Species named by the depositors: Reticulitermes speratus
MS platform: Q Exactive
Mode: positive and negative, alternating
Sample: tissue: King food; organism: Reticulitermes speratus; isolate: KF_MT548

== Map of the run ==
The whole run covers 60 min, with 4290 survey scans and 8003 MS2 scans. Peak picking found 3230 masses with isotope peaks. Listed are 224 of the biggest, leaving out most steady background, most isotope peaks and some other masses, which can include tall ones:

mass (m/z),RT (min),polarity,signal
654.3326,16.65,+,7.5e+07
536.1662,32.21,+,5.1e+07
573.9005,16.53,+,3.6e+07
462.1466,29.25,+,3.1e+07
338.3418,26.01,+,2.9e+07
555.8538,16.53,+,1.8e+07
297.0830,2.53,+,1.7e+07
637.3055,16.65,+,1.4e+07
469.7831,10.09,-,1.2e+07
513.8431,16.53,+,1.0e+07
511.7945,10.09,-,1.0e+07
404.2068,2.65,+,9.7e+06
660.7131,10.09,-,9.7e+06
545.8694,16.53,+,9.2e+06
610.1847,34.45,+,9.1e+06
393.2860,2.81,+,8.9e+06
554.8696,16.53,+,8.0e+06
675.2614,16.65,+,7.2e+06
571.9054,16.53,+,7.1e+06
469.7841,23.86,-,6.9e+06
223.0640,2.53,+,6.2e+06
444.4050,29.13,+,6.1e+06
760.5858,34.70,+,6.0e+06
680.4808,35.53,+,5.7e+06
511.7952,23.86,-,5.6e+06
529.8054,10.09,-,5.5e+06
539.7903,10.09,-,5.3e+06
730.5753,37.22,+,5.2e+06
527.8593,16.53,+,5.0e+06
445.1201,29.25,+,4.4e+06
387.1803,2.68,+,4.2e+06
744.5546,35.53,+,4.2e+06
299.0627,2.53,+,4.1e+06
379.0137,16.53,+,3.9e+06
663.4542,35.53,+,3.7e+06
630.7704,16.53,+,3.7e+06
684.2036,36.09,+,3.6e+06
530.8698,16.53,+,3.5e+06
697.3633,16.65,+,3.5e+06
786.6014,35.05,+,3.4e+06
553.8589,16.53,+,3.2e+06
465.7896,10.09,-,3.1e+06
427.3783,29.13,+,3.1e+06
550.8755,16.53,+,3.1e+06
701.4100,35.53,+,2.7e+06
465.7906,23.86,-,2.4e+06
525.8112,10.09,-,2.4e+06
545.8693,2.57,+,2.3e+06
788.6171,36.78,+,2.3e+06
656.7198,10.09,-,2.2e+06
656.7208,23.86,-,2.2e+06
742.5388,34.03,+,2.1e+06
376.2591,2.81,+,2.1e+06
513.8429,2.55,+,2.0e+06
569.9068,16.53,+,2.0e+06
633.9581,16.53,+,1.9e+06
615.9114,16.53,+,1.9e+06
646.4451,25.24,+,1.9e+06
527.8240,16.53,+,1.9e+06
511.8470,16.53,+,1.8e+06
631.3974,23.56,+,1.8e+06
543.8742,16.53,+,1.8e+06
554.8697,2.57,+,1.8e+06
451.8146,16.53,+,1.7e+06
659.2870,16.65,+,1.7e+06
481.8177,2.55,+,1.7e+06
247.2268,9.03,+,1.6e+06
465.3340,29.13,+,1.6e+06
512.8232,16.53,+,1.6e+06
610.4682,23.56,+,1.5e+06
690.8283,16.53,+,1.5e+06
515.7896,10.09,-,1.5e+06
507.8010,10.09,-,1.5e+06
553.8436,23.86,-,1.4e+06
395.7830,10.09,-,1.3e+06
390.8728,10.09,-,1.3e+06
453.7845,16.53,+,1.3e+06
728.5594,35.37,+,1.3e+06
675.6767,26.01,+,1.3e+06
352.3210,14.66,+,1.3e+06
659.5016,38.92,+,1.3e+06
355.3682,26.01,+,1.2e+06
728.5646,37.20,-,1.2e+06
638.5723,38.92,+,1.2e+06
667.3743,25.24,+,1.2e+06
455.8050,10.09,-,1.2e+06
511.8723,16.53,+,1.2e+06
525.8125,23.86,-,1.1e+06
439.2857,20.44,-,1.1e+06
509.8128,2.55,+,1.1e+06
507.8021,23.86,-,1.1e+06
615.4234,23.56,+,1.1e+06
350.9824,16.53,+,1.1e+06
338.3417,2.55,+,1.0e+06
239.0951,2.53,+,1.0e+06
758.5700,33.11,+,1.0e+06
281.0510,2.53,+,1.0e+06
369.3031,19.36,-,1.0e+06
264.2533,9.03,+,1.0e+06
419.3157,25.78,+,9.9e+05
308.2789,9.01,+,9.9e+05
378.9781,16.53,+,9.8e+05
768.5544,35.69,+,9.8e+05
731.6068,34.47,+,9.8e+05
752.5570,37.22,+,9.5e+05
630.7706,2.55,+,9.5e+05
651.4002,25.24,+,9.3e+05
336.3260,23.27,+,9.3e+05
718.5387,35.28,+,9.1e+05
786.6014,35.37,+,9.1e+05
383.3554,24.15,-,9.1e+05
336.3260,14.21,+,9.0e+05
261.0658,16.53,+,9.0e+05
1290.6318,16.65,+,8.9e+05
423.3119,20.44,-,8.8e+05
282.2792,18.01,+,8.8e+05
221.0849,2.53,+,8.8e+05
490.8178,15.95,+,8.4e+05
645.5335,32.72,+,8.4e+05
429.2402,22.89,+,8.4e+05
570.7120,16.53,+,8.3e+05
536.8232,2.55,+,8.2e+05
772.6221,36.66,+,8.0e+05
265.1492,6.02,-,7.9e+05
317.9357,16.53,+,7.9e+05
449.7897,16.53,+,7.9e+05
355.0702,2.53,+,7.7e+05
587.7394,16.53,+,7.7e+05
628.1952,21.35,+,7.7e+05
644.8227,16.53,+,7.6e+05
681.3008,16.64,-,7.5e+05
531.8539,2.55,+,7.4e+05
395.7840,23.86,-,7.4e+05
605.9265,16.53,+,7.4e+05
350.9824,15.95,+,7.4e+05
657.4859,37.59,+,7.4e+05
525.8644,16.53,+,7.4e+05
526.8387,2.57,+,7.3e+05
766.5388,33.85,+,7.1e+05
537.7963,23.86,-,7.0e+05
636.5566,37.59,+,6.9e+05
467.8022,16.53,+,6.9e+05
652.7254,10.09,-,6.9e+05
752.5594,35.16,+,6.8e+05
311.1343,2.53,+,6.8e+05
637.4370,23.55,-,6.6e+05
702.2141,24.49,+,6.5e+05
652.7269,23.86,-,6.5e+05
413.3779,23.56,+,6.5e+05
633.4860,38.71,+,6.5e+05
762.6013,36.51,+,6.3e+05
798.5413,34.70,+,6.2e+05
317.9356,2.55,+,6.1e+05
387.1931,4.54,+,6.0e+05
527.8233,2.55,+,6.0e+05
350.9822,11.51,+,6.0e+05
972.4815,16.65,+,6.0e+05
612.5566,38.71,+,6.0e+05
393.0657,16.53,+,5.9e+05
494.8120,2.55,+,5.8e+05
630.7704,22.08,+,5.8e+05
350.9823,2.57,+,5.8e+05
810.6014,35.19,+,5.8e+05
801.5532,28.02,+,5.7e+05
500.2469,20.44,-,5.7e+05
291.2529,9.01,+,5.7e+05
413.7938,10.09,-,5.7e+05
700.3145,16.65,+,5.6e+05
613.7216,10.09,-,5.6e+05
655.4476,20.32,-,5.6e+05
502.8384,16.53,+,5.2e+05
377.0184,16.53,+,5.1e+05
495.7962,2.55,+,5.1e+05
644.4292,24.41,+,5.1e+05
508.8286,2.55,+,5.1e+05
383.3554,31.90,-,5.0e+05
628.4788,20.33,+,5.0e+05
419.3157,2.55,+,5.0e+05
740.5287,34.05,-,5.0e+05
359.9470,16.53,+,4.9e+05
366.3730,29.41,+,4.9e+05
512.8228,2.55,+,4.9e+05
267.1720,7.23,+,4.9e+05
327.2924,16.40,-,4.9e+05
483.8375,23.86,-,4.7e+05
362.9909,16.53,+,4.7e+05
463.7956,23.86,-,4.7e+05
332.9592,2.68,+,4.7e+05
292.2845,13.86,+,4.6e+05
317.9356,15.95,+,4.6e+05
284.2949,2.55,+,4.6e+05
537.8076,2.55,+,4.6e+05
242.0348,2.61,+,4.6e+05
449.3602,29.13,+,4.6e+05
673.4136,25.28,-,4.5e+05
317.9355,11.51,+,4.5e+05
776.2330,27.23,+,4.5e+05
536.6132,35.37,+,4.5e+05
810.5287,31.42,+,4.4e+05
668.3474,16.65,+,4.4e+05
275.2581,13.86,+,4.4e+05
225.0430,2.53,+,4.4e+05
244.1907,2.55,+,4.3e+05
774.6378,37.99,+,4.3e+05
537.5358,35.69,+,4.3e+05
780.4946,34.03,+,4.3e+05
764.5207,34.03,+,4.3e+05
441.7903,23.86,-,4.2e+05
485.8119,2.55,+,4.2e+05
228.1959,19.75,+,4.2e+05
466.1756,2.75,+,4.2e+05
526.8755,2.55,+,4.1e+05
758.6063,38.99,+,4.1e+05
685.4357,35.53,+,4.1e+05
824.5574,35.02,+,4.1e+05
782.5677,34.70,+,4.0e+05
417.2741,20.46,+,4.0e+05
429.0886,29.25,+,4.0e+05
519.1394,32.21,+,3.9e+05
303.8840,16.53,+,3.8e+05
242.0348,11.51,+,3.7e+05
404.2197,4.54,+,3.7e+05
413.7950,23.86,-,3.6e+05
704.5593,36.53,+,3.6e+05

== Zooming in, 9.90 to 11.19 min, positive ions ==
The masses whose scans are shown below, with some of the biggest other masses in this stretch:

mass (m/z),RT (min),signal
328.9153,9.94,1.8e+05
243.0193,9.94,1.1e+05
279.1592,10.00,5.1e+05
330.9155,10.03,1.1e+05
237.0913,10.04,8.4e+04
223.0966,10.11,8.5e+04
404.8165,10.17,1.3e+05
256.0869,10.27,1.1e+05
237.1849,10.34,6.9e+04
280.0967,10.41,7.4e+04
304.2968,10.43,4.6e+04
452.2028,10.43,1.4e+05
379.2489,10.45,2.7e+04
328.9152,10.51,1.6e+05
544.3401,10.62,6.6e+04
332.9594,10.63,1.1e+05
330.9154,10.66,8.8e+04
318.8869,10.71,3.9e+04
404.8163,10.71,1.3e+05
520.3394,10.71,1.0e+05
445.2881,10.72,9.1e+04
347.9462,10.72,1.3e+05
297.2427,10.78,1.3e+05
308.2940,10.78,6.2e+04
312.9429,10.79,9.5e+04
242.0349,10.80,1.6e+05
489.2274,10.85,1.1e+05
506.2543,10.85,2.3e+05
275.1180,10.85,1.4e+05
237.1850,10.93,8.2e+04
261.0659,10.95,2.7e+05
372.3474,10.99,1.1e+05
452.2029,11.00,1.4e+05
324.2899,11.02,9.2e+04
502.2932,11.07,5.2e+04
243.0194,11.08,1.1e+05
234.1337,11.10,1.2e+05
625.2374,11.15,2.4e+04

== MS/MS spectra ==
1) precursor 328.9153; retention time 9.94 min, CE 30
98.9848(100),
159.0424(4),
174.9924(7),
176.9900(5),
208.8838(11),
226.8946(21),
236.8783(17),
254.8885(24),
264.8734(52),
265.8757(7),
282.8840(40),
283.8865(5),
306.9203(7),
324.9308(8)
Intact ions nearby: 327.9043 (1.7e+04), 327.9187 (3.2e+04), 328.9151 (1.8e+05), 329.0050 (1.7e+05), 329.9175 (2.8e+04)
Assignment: Reads as inorganic or metal-containing ion. (p = 0.80) The spectrum may be mixed.

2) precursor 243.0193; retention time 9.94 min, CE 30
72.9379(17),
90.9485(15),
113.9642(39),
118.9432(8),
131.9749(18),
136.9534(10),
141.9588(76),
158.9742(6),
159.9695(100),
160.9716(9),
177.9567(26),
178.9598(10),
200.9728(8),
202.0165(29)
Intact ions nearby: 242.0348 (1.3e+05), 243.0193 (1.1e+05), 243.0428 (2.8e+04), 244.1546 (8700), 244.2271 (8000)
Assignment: Reads as inorganic or metal-containing ion. (p = 0.80)

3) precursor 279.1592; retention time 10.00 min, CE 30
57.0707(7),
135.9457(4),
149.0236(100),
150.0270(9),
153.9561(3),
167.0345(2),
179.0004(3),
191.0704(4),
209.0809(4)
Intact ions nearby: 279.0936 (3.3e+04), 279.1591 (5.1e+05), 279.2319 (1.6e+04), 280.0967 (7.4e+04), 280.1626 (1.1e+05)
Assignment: [M+H]+ of C16H22O4; a weak lead is Dibutyl phthalate, CCCCOC(=O)c1ccccc1C(=O)OCCCC or something close to it. (p = 0.55).
Annotated peaks:
  m/z 57.0707 C4H9+
  m/z 149.0236 C8H5O3+

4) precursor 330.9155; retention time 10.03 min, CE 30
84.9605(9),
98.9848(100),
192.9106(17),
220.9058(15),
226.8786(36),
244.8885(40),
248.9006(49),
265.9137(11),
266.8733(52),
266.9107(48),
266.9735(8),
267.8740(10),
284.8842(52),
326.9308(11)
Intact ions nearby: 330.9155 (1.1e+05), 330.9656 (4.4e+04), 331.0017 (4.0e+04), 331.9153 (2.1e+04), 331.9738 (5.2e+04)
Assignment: Reads as inorganic or metal-containing ion. (p = 0.80)

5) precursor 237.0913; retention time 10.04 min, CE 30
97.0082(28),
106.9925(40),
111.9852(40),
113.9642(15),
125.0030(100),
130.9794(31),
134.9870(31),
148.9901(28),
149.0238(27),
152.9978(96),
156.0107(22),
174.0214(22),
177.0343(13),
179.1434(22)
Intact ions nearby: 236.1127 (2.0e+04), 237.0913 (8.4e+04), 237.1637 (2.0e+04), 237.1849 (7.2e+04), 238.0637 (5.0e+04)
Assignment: Unknown. The spectrum may be mixed.

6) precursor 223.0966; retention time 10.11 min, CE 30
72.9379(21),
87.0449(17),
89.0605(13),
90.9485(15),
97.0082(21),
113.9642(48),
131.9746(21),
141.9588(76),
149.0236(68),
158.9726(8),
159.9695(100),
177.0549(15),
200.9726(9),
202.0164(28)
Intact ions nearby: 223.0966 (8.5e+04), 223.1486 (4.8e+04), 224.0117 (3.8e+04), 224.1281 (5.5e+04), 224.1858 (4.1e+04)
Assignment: Tentative composition C12H15O4+. The call may need more than this one scan. Some main peaks are unassigned, so the spectrum may be mixed. The spectrum may be mixed.

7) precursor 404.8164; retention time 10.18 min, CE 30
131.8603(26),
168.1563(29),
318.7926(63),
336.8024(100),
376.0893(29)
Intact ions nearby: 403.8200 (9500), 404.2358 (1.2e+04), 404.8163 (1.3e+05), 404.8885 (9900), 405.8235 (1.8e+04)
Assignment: Reads as inorganic or metal-containing ion. (p = 0.65)

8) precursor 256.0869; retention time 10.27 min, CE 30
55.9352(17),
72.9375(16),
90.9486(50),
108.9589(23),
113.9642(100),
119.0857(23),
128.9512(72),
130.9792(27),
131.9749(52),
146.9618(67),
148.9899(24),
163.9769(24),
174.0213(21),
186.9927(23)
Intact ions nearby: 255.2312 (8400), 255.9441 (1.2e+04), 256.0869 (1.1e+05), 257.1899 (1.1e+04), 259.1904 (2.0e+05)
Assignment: Reads as iron adduct ion (FeC10H20N2O2+). (p = 0.95)

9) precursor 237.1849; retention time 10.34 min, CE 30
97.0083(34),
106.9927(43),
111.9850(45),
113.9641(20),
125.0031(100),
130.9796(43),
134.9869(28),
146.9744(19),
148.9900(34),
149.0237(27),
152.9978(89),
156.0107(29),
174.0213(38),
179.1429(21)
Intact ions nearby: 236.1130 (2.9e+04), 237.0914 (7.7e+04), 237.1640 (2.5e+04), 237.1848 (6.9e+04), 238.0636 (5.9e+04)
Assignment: Tentative composition C15H25O2+. The call may need more than this one scan. Some main peaks are unassigned, so the spectrum may be mixed. The spectrum may be mixed.

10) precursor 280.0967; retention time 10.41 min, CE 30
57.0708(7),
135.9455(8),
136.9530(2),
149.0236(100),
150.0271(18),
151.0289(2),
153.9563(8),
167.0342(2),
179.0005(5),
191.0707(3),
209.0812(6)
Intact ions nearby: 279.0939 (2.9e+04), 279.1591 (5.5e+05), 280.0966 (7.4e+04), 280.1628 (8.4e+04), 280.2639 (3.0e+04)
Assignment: Candidate ion formulas, none certain: C17H14NO3+, score 0.53. Top candidate: [M+H]+ of C17H13NO3. The spectrum may be mixed.

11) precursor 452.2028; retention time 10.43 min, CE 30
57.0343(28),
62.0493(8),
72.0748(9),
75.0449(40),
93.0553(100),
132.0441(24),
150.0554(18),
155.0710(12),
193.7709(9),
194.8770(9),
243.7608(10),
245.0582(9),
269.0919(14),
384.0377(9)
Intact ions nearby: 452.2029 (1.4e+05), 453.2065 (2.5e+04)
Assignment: C21H30N3O8+; most likely C21H26N2O8 as [M+NH4]+. No structure assigned. A better scan would help confirm this. (p = 0.88).
Annotated peaks:
  m/z 57.0343 C3H5O+
  m/z 75.0449 C3H7O2+
  m/z 93.0553 C3H9O3+
  m/z 132.0441 C8H6NO+
  m/z 150.0554 C8H8NO2+
  m/z 155.0710 C8H11O3+
Ranked candidates for C21H26N2O8 [M+NH4]+:
  O=C(Nc1ccc(Cc2ccc(NC(=O)OCC(O)CO)cc2)cc1)OCC(O)CO (in silico): 0.17
  O=C(Nc1ccc(Cc2ccc(NC(=O)OC(CO)CO)cc2)cc1)OC(CO)CO: 0.05
  something else: 0.78

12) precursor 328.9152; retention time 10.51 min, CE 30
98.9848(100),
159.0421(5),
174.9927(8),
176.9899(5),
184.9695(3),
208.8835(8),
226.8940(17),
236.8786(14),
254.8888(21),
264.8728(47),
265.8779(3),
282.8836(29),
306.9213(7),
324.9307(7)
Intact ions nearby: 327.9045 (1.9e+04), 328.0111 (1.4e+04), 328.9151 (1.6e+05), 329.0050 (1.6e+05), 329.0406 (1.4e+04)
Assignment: Reads as inorganic or metal-containing ion. (p = 0.80) The spectrum may be mixed.

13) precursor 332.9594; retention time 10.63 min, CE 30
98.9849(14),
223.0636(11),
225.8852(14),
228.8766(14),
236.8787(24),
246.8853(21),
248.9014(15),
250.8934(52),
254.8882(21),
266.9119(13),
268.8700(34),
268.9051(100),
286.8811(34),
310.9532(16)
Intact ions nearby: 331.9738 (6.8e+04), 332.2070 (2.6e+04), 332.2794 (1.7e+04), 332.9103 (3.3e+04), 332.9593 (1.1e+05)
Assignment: Reads as inorganic or metal-containing ion. (p = 0.80)

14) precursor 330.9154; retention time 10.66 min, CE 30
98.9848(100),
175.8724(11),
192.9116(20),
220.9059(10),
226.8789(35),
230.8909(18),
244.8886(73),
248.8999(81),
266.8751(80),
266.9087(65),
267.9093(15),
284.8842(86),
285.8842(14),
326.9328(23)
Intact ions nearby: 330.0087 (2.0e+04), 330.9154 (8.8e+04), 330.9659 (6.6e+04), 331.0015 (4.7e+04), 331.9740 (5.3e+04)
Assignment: Reads as inorganic or metal-containing ion. (p = 0.80) The spectrum may be mixed.

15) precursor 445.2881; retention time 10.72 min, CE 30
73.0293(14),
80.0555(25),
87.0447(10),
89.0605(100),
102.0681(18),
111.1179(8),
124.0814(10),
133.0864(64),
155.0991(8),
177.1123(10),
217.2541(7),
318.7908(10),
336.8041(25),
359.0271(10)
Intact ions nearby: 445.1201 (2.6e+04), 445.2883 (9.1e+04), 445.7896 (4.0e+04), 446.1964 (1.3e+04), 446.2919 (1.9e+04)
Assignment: Unassigned.

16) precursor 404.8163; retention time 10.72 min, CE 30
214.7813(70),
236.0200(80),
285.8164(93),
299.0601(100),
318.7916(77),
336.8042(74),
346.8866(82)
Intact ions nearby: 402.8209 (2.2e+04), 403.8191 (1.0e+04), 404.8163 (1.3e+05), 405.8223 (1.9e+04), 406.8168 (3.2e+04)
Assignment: Reads as inorganic or metal-containing ion. (p = 0.65)

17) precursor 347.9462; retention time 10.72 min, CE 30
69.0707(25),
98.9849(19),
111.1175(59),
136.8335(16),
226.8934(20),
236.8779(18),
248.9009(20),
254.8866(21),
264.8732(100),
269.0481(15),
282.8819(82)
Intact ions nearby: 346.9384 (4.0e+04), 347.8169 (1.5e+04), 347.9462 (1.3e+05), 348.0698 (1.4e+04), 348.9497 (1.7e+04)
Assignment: Reads as inorganic or metal-containing ion. (p = 0.80)

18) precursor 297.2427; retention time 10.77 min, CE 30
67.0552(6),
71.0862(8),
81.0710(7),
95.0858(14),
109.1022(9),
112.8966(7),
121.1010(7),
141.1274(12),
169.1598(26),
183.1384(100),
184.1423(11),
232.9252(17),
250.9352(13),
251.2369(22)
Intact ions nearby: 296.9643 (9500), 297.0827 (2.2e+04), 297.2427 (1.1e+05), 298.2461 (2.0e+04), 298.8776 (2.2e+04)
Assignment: C18H33O3+; most likely C18H32O3 as [M+H]+. No structure assigned. (p = 0.86).
Annotated peaks:
  m/z 67.0552 C5H7+
  m/z 71.0862 C5H11+
  m/z 81.0710 C6H9+
  m/z 95.0858 C7H11+
  m/z 109.1022 C8H13+
  m/z 121.1010 C9H13+
  m/z 141.1274 C9H17O+
  m/z 169.1598 C11H21O+
  m/z 183.1384 C11H19O2+
  m/z 251.2369 C17H31O+

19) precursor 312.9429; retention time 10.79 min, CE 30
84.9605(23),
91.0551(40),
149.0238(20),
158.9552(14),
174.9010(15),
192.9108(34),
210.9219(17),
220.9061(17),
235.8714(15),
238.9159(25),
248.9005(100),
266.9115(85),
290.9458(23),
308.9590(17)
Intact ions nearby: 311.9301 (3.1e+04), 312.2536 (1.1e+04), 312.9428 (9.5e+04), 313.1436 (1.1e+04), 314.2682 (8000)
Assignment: Reads as inorganic or metal-containing ion. (p = 0.80)

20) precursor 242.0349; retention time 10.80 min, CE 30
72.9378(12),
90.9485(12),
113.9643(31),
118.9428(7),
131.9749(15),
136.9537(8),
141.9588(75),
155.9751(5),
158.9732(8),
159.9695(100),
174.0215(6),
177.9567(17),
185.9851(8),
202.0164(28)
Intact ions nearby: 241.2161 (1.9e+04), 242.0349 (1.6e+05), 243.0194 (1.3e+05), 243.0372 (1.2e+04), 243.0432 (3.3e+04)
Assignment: Reads as inorganic or metal-containing ion. (p = 0.80)

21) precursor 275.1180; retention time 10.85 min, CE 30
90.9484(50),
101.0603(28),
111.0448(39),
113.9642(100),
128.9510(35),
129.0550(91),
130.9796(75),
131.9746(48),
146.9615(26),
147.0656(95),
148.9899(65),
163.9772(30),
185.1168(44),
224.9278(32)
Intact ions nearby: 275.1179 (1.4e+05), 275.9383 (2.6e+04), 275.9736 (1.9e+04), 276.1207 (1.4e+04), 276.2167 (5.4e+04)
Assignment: Reads as iron adduct ion (FeC11H25NO3+). (p = 0.91)

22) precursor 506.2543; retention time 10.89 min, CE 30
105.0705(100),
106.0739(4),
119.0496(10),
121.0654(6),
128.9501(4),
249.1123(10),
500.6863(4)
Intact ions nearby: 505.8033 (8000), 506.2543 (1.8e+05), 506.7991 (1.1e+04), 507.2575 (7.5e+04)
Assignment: C30H36NO6+; most likely C30H32O6 as [M+NH4]+. No structure assigned. (p = 0.86).
Annotated peaks:
  m/z 105.0705 C8H9+
  m/z 119.0496 C8H7O+
  m/z 121.0654 C8H9O+
  m/z 249.1123 C14H17O4+
Ranked candidates for C30H32O6 [M+NH4]+:
  Cc1ccc(C2OCC(C3OC(c4ccc(C)cc4)OC4COC(c5ccc(C)cc5)OC43)O2)cc1: 0.11
  something else: 0.89

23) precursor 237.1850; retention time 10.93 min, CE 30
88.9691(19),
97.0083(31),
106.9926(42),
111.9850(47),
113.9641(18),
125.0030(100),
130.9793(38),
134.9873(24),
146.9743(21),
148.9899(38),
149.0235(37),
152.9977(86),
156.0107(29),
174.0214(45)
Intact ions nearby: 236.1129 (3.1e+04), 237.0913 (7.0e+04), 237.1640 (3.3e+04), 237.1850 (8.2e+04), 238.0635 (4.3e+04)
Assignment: Tentative composition C15H25O2+. The call may need more than this one scan. Some main peaks are unassigned, so the spectrum may be mixed. The spectrum may be mixed.

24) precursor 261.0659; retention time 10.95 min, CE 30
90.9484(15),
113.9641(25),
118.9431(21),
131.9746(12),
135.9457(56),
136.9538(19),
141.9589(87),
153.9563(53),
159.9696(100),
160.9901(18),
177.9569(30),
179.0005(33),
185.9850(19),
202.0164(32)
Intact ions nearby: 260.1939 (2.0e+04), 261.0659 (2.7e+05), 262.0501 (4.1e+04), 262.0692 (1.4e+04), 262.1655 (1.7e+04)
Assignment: Reads as iron adduct ion (FeC9H19NO4+). (p = 0.83)

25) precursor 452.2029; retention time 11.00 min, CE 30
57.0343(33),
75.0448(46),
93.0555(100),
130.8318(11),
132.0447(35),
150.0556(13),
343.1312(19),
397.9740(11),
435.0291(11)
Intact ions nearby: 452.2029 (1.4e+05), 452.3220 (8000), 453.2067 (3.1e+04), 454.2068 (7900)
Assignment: C21H30N3O8+; most likely C21H26N2O8 as [M+NH4]+. No structure assigned. (p = 0.92).
Annotated peaks:
  m/z 57.0343 C3H5O+
  m/z 75.0448 C3H7O2+
  m/z 93.0555 C3H9O3+
  m/z 132.0447 C8H6NO+
  m/z 150.0556 C8H8NO2+
Ranked candidates for C21H26N2O8 [M+NH4]+:
  O=C(Nc1ccc(Cc2ccc(NC(=O)OCC(O)CO)cc2)cc1)OCC(O)CO (in silico): 0.21
  O=C(Nc1ccc(Cc2ccc(NC(=O)OC(CO)CO)cc2)cc1)OC(CO)CO: 0.06
  something else: 0.73

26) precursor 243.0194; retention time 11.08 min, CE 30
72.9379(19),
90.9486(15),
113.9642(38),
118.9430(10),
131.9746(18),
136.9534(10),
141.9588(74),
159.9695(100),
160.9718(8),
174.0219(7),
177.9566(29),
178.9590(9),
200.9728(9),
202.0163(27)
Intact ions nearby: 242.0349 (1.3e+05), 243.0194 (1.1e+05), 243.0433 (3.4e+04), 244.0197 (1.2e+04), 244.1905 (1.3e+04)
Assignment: Reads as inorganic or metal-containing ion. (p = 0.80)

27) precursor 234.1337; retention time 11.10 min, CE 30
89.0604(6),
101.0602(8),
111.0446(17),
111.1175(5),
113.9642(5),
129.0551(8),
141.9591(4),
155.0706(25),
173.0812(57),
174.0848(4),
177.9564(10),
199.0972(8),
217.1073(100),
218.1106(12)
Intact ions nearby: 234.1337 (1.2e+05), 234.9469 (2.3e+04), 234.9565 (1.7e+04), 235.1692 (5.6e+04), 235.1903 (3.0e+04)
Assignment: Ion formula C10H20NO5+; adduct and structure open. (p = 1.00).
Annotated peaks:
  m/z 89.0604 C4H9O2+
  m/z 101.0602 C5H9O2+
  m/z 111.0446 C6H7O2+
  m/z 111.1175 C8H15+
  m/z 129.0551 C6H9O3+
  m/z 155.0706 C8H11O3+
  m/z 173.0812 C8H13O4+
  m/z 199.0972 C10H15O4+
  m/z 217.1073 C10H17O5+

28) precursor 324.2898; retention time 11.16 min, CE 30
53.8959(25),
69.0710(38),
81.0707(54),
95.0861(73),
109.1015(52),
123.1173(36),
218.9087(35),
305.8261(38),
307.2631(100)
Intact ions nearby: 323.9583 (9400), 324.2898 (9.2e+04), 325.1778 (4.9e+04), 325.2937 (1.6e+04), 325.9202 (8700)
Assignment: Ion formula C20H38NO2+; adduct and structure open. (p = 0.99).
Annotated peaks:
  m/z 69.0710 C5H9+
  m/z 81.0707 C6H9+
  m/z 95.0861 C7H11+
  m/z 109.1015 C8H13+
  m/z 123.1173 C9H15+
  m/z 307.2631 C20H35O2+

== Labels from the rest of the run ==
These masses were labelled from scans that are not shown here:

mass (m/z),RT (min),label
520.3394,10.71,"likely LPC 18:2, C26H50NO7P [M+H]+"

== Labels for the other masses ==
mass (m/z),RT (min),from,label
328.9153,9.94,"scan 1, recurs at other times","probably an inorganic or metal-containing ion (perhaps background, or a peak's tail)"
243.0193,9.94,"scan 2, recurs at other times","probably an inorganic or metal-containing ion (perhaps background, or a peak's tail)"
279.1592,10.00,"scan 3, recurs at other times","tentatively Dibutyl phthalate or an isomer, C16H22O4 [M+H]+, usually a lab contaminant (perhaps background, or a peak's tail)"
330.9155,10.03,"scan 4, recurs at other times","probably an inorganic or metal-containing ion (perhaps background, or a peak's tail)"
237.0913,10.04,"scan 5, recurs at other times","no label (perhaps background, or a peak's tail)"
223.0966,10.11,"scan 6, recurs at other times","tentatively C12H15O4+ (the spectrum may be mixed) (perhaps background, or a peak's tail)"
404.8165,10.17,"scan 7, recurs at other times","probably an inorganic or metal-containing ion (perhaps background, or a peak's tail)"
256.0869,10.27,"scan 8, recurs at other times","probably an iron adduct ion (perhaps background, or a peak's tail)"
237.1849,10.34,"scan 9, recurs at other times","tentatively C15H25O2+ (the spectrum may be mixed) (perhaps background, or a peak's tail)"
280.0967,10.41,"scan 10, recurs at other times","no label (perhaps background, or a peak's tail)"
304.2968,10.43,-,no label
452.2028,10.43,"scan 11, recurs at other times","probably C21H26N2O8 [M+NH4]+ (perhaps background, or a peak's tail)"
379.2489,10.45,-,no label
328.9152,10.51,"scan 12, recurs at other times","probably an inorganic or metal-containing ion (perhaps background, or a peak's tail)"
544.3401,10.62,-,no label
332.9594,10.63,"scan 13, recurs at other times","probably an inorganic or metal-containing ion (perhaps background, or a peak's tail)"
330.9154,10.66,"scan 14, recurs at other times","probably an inorganic or metal-containing ion (perhaps background, or a peak's tail)"
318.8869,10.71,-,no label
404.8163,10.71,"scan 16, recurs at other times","probably an inorganic or metal-containing ion (perhaps background, or a peak's tail)"
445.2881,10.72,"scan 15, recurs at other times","no label (perhaps background, or a peak's tail)"
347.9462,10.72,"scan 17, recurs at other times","probably an inorganic or metal-containing ion (perhaps background, or a peak's tail)"
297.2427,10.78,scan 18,probably C18H32O3 [M+H]+
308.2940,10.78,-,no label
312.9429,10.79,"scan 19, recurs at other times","probably an inorganic or metal-containing ion (perhaps background, or a peak's tail)"
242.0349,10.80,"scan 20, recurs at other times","probably an inorganic or metal-containing ion (perhaps background, or a peak's tail)"
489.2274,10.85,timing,probably [M+H]+ of the molecule that gives 506.2543 (C30H32O6)
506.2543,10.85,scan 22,probably C30H32O6 [M+NH4]+
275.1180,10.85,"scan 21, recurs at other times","probably an iron adduct ion (perhaps background, or a peak's tail)"
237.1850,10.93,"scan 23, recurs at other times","tentatively C15H25O2+ (the spectrum may be mixed) (perhaps background, or a peak's tail)"
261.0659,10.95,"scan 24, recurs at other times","probably an iron adduct ion (perhaps background, or a peak's tail)"
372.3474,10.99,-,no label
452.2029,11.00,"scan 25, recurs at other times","probably C21H26N2O8 [M+NH4]+ (perhaps background, or a peak's tail)"
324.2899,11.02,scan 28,C20H38NO2+
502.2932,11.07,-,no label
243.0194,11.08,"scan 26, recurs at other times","probably an inorganic or metal-containing ion (perhaps background, or a peak's tail)"
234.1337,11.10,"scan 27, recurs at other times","C10H20NO5+ (perhaps background, or a peak's tail)"
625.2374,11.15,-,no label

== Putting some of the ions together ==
- At 10.85 min, 2 masses probably come from one molecule, C30H32O6: 506.2543 [M+NH4]+ and 489.2274 [M+H]+.